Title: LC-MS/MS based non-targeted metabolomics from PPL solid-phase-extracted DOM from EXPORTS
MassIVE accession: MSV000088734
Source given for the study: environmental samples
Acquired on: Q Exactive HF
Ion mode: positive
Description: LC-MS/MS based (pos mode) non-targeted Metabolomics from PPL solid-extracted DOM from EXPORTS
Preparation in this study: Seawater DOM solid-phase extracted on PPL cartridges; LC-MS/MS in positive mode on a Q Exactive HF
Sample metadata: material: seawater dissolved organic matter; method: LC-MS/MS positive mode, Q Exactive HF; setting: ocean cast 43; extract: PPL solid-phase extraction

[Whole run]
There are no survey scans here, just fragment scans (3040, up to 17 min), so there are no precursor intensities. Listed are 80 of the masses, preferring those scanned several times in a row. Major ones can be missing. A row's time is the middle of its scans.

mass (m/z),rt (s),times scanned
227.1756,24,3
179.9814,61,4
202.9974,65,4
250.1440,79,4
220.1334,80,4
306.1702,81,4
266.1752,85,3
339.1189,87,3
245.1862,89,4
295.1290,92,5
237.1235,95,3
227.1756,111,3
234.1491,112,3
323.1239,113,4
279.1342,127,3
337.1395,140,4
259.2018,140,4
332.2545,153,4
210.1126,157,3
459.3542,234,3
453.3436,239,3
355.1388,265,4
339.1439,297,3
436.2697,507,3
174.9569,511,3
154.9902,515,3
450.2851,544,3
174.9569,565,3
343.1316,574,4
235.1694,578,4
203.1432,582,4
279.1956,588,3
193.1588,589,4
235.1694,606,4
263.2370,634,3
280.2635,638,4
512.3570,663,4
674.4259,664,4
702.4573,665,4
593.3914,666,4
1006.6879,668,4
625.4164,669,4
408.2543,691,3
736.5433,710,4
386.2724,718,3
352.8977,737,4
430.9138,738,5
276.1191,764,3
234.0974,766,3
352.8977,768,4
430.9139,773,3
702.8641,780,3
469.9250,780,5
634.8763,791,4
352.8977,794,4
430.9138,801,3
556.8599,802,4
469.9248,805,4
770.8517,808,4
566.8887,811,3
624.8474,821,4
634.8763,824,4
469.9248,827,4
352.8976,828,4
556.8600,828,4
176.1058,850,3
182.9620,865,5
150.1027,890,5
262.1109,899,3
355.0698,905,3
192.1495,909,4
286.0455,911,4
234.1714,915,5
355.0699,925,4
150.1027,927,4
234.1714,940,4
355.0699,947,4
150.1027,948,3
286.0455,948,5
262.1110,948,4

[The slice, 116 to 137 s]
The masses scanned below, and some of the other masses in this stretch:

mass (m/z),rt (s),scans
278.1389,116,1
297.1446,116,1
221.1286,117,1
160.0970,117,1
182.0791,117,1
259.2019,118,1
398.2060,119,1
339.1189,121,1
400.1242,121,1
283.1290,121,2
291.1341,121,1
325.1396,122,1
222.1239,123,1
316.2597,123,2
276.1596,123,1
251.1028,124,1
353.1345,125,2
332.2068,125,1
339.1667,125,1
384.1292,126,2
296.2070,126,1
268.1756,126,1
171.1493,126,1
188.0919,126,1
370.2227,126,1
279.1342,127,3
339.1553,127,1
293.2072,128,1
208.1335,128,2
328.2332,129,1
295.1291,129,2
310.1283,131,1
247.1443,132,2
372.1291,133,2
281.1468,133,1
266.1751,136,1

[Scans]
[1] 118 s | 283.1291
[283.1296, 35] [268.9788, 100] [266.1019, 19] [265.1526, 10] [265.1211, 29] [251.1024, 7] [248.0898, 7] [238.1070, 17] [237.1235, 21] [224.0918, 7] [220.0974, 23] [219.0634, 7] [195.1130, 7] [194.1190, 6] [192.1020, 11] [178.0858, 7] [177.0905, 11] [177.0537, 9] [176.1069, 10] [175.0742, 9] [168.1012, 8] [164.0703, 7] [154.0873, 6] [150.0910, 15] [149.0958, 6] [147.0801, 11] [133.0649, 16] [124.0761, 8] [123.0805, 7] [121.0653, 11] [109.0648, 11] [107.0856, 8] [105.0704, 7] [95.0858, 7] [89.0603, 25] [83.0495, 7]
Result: The ion is C13H19N2O5+. This ion alone may not settle the call.

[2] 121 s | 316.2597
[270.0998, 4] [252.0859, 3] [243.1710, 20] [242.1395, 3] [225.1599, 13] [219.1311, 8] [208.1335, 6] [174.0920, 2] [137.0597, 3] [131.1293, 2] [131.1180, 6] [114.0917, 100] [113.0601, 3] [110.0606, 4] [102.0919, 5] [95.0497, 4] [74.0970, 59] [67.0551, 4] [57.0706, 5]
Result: Tentative formulas, best first: C16H34N3O3+, score 0.58. The first would be C16H33N3O3 as [M+H]+. Under C16H34N3O3+: assigned product ions: 243.1710 C12H23N2O3+, 131.1180 C6H15N2O+, 114.0917 C6H12NO+, 102.0919 C5H12NO+, 95.0497 C6H7O+, 74.0970 C4H12N+, 57.0706 C4H9+.

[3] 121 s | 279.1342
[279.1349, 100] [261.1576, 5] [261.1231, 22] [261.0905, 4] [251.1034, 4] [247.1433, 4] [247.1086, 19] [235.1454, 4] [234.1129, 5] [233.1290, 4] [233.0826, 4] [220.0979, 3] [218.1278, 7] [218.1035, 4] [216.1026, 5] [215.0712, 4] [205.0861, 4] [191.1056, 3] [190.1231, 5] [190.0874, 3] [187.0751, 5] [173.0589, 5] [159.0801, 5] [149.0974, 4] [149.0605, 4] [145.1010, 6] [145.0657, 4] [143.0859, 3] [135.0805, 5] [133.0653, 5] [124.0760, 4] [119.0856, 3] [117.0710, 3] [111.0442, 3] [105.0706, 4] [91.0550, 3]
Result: Best ion formula, uncertain: C14H19N2O4+. This scan alone may not settle the call.
Candidates for C14H18N2O4 [M+H]+, with the chance of each: alpha-ribazole, Cc1cc2ncn(C3OC(CO)C(O)C3O)c2cc1C (0.17); C=CCC1(C(C)C#CC(C)O)C(=O)NC(=O)N(C)C1=O (0.04); none of these (0.79)
Peak assignments: 279.1349 C14H19N2O4+ (precursor); 251.1034 C12H15N2O4+ (C2H4 lost); 247.1086 C13H15N2O3+ (CH4O lost); 235.1454 C13H19N2O2+ (CO2 lost); 234.1129 C13H16NO3+ (CH3NO lost); 233.1290 C13H17N2O2+ (CH2O2 lost); 233.0826 C13H13O4+ (CH6N2 lost); 220.0979 C12H14NO3+ (C2H5NO lost); 216.1026 C13H14NO2+ (CH5NO2 lost); 215.0712 C13H11O3+; 205.0861 C12H13O3+ (C2H6N2O lost); 190.1231 C12H16NO+ (C2H3NO3 lost); 190.0874 C11H12NO2+ (C3H7NO2 lost); 187.0751 C12H11O2+ (C2H8N2O2 lost); 159.0801 C11H11O+ (C3H8N2O3 lost); 149.0974 C10H13O+ (C4H6N2O3 lost); 149.0605 C9H9O2+ (C5H10N2O2 lost); 145.1010 C11H13+ (C3H6N2O4 lost); 145.0657 C10H9O+ (C4H10N2O3 lost); 143.0859 C11H11+ (C3H8N2O4 lost); 135.0805 C9H11O+ (C5H8N2O3 lost); 133.0653 C9H9O+ (C5H10N2O3 lost); 124.0760 C7H10NO+ (C7H9NO3 lost); 119.0856 C9H11+ (C5H8N2O4 lost); 117.0710 C9H9+ (C5H10N2O4 lost); 111.0442 C6H7O2+ (C8H12N2O2 lost); 105.0706 C8H9+ (C6H10N2O4 lost); 91.0550 C7H7+ (C7H12N2O4 lost)

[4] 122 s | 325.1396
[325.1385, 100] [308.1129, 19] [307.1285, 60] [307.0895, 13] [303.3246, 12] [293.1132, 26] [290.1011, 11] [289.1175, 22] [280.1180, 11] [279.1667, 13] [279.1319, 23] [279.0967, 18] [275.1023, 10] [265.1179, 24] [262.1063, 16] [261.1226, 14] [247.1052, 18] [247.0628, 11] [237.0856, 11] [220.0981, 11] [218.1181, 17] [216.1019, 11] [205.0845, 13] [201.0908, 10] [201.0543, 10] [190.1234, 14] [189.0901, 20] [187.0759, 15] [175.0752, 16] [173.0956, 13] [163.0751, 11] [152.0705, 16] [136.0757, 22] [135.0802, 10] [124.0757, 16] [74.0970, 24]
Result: Neutral losses: NH3 to 308.1129, CH4O to 293.1132, CH3NO to 280.1180. By mass alone: 124.0757 C7H10NO+, 74.0970 C4H12N+.

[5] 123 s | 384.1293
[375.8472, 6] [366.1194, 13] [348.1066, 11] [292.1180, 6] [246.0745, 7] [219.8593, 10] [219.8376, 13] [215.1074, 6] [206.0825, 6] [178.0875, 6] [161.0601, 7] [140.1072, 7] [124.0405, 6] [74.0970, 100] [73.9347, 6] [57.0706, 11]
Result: The ion is C17H22NO9+. This scan alone may not settle the call.
Peak assignments: 366.1194 C17H20NO8+ (H2O lost); 215.1074 C14H15O2+ (C3H7NO7 lost); 206.0825 C11H12NO3+ (C6H10O6 lost); 178.0875 C10H12NO2+; 161.0601 C10H9O2+; 140.1072 C8H14NO+; 124.0405 C6H6NO2+; 74.0970 C4H12N+; 57.0706 C4H9+

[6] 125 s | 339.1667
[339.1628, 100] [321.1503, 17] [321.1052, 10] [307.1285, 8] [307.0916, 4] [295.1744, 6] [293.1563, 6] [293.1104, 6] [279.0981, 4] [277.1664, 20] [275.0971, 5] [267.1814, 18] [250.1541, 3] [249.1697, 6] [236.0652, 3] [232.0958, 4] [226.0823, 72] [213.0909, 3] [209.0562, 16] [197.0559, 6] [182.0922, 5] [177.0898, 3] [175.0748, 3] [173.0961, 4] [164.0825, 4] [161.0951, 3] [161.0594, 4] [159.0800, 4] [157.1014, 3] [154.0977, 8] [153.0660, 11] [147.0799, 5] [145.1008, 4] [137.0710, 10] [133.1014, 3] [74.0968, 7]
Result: By mass alone: 154.0977 C7H12N3O+, 153.0660 C7H9N2O2+, 137.0710 C7H9N2O+, 74.0968 C4H12N+.

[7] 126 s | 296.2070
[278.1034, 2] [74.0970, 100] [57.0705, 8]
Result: Tentative formulas, best first: C13H30NO6+, score 0.82. By mass alone: 74.0970 C4H12N+, 57.0705 C4H9+.

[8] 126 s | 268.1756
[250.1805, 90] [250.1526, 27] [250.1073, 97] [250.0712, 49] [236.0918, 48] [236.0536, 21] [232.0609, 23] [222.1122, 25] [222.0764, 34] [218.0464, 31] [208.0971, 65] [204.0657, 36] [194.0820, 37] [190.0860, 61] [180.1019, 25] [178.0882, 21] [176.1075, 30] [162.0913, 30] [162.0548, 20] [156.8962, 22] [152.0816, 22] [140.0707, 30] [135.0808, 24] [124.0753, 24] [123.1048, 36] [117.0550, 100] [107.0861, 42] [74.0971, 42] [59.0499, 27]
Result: Best ion formula, uncertain: C11H26NO6+. This spectrum alone may not be enough to confirm it.

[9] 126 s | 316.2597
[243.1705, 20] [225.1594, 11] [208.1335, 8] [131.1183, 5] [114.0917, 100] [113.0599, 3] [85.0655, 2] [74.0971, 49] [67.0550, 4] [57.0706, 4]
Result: Tentative formulas, best first: C16H34N3O3+, score 0.83. The first would be C16H33N3O3 as [M+H]+. Under C16H34N3O3+: peaks explained: 243.1705 C12H23N2O3+, 131.1183 C6H15N2O+, 114.0917 C6H12NO+, 74.0971 C4H12N+, 67.0550 C5H7+.

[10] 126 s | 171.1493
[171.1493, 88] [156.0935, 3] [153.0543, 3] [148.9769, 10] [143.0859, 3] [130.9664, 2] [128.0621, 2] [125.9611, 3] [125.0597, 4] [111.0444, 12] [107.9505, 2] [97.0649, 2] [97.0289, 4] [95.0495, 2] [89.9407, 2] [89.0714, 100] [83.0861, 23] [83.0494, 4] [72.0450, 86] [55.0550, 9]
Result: C9H19N2O+; most likely C9H18N2O as [M+H]+. No structure assigned.
Candidates for C9H18N2O [M+H]+, with the chance of each: 3-Cyclohexyl-1,1-dimethylurea, CN(C)C(=O)NC1CCCCC1 (0.14); none of these (0.86)
Peak assignments: 171.1493 C9H19N2O+ (precursor); 89.0714 C3H9N2O+ (C6H10 lost); 83.0861 C6H11+ (C3H8N2O lost); 83.0494 C5H7O+ (C4H12N2 lost); 72.0450 C3H6NO+ (C6H13N lost); 55.0550 C4H7+ (C5H12N2O lost)

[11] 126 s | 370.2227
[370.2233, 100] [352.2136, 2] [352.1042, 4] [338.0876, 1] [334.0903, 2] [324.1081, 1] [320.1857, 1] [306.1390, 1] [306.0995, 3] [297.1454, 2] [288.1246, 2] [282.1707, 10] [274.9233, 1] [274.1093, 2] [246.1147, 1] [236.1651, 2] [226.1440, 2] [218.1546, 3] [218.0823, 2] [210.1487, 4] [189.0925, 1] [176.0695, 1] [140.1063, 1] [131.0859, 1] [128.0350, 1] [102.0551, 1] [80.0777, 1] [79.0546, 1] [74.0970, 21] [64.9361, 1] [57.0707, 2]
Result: Best ion formula, uncertain: C19H32NO6+.
Peak assignments: 370.2233 C19H32NO6+ (precursor); 352.2136 C19H30NO5+ (H2O lost); 282.1707 C15H24NO4+ (C4H8O2 lost); 236.1651 C14H22NO2+ (C5H10O4 lost); 226.1440 C12H20NO3+ (C7H12O3 lost); 218.1546 C14H20NO+ (C5H12O5 lost); 210.1487 C12H20NO2+ (C7H12O4 lost); 189.0925 C12H13O2+; 131.0859 C10H11+; 128.0350 C5H6NO3+; 102.0551 C4H8NO2+; 79.0546 C6H7+; 74.0970 C4H12N+; 57.0707 C4H9+

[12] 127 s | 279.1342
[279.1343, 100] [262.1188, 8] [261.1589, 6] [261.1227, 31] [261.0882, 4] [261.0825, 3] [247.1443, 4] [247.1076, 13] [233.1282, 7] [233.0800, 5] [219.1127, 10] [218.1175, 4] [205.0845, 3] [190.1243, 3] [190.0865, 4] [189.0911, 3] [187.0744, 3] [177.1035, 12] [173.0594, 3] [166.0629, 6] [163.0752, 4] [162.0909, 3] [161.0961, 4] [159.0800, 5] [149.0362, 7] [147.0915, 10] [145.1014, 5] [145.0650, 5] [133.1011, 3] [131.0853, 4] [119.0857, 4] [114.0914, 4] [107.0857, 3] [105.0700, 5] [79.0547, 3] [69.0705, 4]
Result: Best ion formula, uncertain: C14H19N2O4+. This scan alone may not settle the call.
Peak assignments: 279.1343 C14H19N2O4+ (precursor); 219.1127 C12H15N2O2+ (C2H4O2 lost); 218.1175 C13H16NO2+ (CH3NO2 lost); 190.1243 C12H16NO+ (C2H3NO3 lost); 190.0865 C11H12NO2+ (C3H7NO2 lost); 189.0911 C12H13O2+ (C2H6N2O2 lost); 177.1035 C10H13N2O+ (C4H6O3 lost); 173.0594 C11H9O2+ (C3H10N2O2 lost); 166.0629 C9H10O3+•; 163.0752 C10H11O2+ (C4H8N2O2 lost); 162.0909 C10H12NO+ (C4H7NO3 lost); 161.0961 C11H13O+ (C3H6N2O3 lost); 147.0915 C9H11N2+ (C5H8O4 lost); 145.1014 C11H13+ (C3H6N2O4 lost); 145.0650 C10H9O+ (C4H10N2O3 lost); 133.1011 C10H13+ (C4H6N2O4 lost); 131.0853 C10H11+ (C4H8N2O4 lost); 119.0857 C9H11+ (C5H8N2O4 lost); 114.0914 C6H12NO+ (C8H7NO3 lost); 107.0857 C8H11+ (C6H8N2O4 lost); 105.0700 C8H9+ (C6H10N2O4 lost); 79.0547 C6H7+; 69.0705 C5H9+

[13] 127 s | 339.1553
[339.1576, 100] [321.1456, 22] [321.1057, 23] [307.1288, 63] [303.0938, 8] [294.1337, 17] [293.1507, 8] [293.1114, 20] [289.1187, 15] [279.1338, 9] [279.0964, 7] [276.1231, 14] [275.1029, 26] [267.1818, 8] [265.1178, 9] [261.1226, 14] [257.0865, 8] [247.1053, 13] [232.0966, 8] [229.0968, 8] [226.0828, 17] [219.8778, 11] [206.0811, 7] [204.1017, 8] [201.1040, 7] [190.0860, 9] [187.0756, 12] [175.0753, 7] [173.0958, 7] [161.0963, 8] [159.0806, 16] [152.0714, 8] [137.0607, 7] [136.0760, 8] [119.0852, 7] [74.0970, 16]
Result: Best ion formula, uncertain: C16H23N2O6+. This ion alone may not settle the call.
Peak assignments: 339.1576 C16H23N2O6+ (precursor); 321.1456 C16H21N2O5+ (H2O lost); 294.1337 C15H20NO5+ (CH3NO lost); 293.1507 C15H21N2O4+ (CH2O2 lost); 289.1187 C15H17N2O4+; 276.1231 C15H18NO4+ (CH5NO2 lost); 275.1029 C14H15N2O4+; 206.0811 C11H12NO3+ (C5H11NO3 lost); 190.0860 C11H12NO2+ (C5H11NO4 lost); 187.0756 C12H11O2+ (C4H12N2O4 lost); 175.0753 C11H11O2+ (C5H12N2O4 lost); 173.0958 C12H13O+ (C4H10N2O5 lost); 161.0963 C11H13O+ (C5H10N2O5 lost); 159.0806 C11H11O+ (C5H12N2O5 lost); 152.0714 C8H10NO2+ (C8H13NO4 lost); 137.0607 C8H9O2+; 136.0760 C8H10NO+; 119.0852 C9H11+; 74.0970 C4H12N+

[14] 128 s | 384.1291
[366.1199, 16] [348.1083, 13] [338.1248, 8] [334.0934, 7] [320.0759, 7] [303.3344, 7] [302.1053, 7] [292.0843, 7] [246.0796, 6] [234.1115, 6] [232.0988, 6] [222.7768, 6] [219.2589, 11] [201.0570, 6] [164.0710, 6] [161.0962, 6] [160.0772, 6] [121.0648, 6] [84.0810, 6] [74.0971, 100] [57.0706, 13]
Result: Best ion formula, uncertain: C17H22NO9+. This scan alone may not settle the call.
Peak assignments: 366.1199 C17H20NO8+ (H2O lost); 348.1083 C17H18NO7+ (2 H2O lost); 338.1248 C16H20NO7+ (CH2O2 lost); 334.0934 C16H16NO7+; 164.0710 C9H10NO2+; 161.0962 C11H13O+; 160.0772 C10H10NO+; 121.0648 C8H9O+; 84.0810 C5H10N+; 74.0971 C4H12N+; 57.0706 C4H9+

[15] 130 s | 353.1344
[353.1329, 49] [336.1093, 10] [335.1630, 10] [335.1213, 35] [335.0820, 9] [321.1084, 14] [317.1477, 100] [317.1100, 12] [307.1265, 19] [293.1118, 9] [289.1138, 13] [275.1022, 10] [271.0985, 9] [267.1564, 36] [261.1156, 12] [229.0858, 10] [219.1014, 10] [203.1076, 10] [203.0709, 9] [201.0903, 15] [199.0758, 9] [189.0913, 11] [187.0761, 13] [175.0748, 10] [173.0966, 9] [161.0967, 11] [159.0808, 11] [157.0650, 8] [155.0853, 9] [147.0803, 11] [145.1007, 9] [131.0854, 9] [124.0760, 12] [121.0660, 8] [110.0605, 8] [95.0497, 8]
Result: Best ion formula, uncertain: C16H21N2O7+. This scan alone may not settle the call.

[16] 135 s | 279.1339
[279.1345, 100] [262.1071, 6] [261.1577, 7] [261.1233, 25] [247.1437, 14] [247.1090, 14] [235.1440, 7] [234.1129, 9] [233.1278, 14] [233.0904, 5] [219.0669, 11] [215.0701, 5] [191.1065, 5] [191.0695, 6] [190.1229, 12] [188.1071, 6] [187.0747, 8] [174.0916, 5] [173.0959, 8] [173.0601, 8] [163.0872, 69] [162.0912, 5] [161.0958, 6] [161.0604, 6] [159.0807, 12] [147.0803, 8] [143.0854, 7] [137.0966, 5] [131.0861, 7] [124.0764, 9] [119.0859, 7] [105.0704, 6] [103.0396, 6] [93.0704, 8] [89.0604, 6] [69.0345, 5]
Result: Best ion formula, uncertain: C14H19N2O4+.
Peak assignments: 279.1345 C14H19N2O4+ (precursor); 247.1090 C13H15N2O3+ (CH4O lost); 234.1129 C13H16NO3+ (CH3NO lost); 219.0669 C12H11O4+ (C2H8N2 lost); 215.0701 C13H11O3+; 191.1065 C12H15O2+ (C2H4N2O2 lost); 190.1229 C12H16NO+ (C2H3NO3 lost); 188.1071 C12H14NO+ (C2H5NO3 lost); 174.0916 C11H12NO+ (C3H7NO3 lost); 173.0959 C12H13O+ (C2H6N2O3 lost); 173.0601 C11H9O2+ (C3H10N2O2 lost); 163.0872 C9H11N2O+ (C5H8O3 lost); 162.0912 C10H12NO+ (C4H7NO3 lost); 161.0958 C11H13O+ (C3H6N2O3 lost); 161.0604 C10H9O2+ (C4H10N2O2 lost); 159.0807 C11H11O+ (C3H8N2O3 lost); 147.0803 C10H11O+ (C4H8N2O3 lost); 143.0854 C11H11+ (C3H8N2O4 lost); 137.0966 C9H13O+ (C5H6N2O3 lost); 131.0861 C10H11+ (C4H8N2O4 lost); 124.0764 C7H10NO+ (C7H9NO3 lost); 119.0859 C9H11+ (C5H8N2O4 lost); 105.0704 C8H9+ (C6H10N2O4 lost); 103.0396 C4H7O3+ (C10H12N2O lost); 93.0704 C7H9+ (C7H10N2O4 lost); 69.0345 C4H5O+

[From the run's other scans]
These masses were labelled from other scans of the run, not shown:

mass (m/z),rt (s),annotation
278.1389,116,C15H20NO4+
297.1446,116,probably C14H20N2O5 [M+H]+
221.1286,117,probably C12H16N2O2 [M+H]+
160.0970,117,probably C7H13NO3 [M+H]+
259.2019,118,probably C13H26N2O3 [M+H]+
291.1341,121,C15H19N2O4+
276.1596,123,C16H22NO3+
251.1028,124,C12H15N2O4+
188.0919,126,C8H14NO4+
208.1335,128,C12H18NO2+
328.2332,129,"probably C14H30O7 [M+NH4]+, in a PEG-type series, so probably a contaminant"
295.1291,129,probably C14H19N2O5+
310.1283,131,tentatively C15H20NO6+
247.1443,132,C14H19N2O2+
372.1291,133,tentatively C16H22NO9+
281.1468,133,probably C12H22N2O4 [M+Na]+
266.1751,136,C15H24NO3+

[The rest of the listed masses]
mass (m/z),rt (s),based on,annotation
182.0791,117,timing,probably [M+Na]+ of the molecule that gives 160.0970 (C7H13NO3)
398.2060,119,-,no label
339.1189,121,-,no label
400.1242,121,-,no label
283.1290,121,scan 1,probably C13H19N2O5+
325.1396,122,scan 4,no label
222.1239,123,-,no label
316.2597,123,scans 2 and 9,no label
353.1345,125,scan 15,tentatively C16H21N2O7+
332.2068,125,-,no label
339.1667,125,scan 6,no label
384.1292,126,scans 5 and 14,probably C17H22NO9+
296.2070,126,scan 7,no label
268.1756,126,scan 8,tentatively C11H26NO6+
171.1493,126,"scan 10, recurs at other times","probably C9H18N2O [M+H]+ (perhaps background, or a peak's tail)"
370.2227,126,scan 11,tentatively C19H32NO6+
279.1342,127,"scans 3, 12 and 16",tentatively C14H19N2O4+
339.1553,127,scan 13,tentatively C16H23N2O6+
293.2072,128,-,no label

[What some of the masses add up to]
- At 117 s, 2 masses probably come from one molecule, C7H13NO3: 160.0970 [M+H]+ and 182.0791 [M+Na]+.